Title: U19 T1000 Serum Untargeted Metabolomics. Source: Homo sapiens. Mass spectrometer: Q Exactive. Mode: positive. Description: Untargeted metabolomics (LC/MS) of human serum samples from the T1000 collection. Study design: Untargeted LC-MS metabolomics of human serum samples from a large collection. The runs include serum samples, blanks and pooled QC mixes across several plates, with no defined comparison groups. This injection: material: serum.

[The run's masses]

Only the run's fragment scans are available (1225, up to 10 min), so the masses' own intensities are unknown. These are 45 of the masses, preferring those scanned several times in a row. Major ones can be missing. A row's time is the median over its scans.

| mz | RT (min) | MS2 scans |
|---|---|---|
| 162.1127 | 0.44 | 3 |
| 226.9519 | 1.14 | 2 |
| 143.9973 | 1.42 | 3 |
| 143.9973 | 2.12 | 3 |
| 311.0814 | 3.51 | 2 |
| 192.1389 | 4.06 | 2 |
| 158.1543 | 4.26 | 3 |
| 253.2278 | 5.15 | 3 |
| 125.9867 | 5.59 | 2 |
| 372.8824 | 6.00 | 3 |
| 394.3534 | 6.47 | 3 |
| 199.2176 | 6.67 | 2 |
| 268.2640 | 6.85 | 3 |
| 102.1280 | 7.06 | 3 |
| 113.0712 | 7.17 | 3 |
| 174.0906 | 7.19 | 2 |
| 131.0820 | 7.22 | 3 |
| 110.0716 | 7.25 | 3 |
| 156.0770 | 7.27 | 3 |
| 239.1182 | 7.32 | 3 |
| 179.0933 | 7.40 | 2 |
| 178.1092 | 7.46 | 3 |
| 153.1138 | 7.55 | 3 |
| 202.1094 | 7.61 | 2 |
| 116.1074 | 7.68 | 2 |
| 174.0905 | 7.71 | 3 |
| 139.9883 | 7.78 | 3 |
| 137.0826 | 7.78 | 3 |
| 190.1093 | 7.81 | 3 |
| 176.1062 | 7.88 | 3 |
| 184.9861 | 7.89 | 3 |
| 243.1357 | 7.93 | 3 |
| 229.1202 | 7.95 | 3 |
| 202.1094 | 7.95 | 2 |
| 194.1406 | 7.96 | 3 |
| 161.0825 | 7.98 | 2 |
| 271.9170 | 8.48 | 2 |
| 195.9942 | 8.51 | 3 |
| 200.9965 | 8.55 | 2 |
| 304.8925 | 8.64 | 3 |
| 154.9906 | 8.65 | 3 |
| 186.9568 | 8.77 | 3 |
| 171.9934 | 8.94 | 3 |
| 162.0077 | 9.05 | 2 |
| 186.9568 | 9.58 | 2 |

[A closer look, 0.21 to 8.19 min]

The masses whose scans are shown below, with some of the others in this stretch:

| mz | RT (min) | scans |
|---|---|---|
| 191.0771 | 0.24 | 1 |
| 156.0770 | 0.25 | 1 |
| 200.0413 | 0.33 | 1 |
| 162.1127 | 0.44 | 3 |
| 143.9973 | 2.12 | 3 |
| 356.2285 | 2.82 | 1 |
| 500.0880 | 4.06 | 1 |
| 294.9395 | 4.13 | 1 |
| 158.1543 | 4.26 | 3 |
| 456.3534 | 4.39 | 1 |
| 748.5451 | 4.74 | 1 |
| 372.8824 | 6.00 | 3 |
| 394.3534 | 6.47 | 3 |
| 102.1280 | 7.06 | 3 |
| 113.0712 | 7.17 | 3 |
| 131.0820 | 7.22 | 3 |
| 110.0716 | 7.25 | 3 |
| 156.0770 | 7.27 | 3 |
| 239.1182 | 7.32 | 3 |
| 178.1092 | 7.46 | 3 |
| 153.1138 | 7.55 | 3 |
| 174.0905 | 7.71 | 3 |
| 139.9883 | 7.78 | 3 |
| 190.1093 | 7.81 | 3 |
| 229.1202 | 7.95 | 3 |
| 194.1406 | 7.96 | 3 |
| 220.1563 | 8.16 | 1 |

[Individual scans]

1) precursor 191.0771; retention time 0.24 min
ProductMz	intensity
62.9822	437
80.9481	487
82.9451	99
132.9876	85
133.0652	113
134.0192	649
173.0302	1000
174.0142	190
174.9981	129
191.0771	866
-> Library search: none. No formula scored well.

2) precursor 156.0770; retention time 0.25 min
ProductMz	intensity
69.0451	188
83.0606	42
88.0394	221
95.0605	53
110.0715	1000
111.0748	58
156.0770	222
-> [M+H]+ of C6H9N3O2, probably histidine, NC(Cc1c[nH]cn1)C(=O)O.
Candidates for C6H9N3O2 [M+H]+, with the chance of each: histidine, NC(Cc1c[nH]cn1)C(=O)O 0.79; none of these 0.21

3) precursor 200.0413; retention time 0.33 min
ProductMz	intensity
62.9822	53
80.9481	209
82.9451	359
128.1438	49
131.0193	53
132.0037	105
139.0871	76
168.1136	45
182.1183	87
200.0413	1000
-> Appears at about the same time as scan 2, and the two masses fit one molecule, C6H9N3O2, as [M+H]+ there and [M+2Na-H]+ here. Going by this scan only: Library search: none. No formula scored well.

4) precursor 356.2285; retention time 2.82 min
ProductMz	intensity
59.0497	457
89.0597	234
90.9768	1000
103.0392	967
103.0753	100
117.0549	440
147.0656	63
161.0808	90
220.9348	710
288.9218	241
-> Best ion formula, uncertain: C15H34NO8+. The call may need more than this one scan.

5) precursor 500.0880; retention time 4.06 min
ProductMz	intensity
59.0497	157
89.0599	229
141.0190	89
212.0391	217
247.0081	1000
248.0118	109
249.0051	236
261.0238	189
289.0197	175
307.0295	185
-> C22H24Cl2NO8+; most likely C22H20Cl2O8 as [M+NH4]+. No structure assigned. A better scan would help confirm this.

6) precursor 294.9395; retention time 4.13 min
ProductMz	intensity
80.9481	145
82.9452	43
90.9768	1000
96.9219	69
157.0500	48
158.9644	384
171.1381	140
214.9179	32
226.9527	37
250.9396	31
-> Reads as salt cluster ion.

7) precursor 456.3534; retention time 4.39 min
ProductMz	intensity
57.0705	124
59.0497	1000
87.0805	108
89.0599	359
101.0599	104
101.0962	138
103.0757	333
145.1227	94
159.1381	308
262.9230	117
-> C22H50NO8+; most likely C22H46O8 as [M+NH4]+. No structure assigned. Likely class: Organooxygen compounds. A better scan would help confirm this.

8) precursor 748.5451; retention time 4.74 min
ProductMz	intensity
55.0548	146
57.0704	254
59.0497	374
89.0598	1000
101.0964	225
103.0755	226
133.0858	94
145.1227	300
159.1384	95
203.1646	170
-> C36H78NO14+; most likely C36H74O14 as [M+NH4]+. No structure assigned.

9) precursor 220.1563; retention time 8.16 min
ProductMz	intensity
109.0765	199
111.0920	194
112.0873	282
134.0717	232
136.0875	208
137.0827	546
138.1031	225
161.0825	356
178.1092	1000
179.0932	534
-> Best ion formula, uncertain: C11H18N5+.

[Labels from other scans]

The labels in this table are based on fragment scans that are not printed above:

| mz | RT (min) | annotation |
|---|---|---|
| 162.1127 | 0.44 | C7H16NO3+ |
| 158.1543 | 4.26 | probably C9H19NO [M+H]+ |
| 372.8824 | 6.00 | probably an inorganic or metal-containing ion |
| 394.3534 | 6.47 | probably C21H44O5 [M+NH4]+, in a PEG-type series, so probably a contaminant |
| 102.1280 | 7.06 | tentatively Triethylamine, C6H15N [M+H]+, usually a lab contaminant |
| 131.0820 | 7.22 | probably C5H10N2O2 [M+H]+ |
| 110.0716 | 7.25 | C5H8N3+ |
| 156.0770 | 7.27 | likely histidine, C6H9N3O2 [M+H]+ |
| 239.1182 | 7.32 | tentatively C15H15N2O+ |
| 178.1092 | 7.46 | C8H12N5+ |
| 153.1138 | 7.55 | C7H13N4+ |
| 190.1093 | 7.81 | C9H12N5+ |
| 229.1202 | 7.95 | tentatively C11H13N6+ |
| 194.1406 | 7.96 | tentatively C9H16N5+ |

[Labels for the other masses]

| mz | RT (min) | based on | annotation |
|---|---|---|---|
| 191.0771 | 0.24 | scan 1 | unknown |
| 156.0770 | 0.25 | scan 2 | likely histidine, C6H9N3O2 [M+H]+ |
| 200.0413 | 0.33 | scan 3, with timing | probably [M+2Na-H]+ of the molecule that gives 156.0770 (likely histidine) |
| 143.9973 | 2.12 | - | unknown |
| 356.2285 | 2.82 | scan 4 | tentatively C15H34NO8+ |
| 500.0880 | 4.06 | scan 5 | probably C22H20Cl2O8 [M+NH4]+ |
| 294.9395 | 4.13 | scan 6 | probably a salt cluster ion |
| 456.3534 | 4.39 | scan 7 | probably C22H46O8 [M+NH4]+ |
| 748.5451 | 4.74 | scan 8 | probably C36H74O14 [M+NH4]+ |
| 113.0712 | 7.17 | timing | probably [M+H-H2O]+ of the molecule that gives 131.0820 (C5H10N2O2) |
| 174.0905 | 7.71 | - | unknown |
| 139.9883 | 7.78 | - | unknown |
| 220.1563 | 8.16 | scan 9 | tentatively C11H18N5+ |

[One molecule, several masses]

- At 0.25 min, 2 masses probably come from one molecule, likely histidine (C6H9N3O2): 156.0770 [M+H]+ and 200.0413 [M+2Na-H]+.
- At 7.22 min, 2 masses probably come from one molecule, C5H10N2O2: 131.0820 [M+H]+ and 113.0712 [M+H-H2O]+.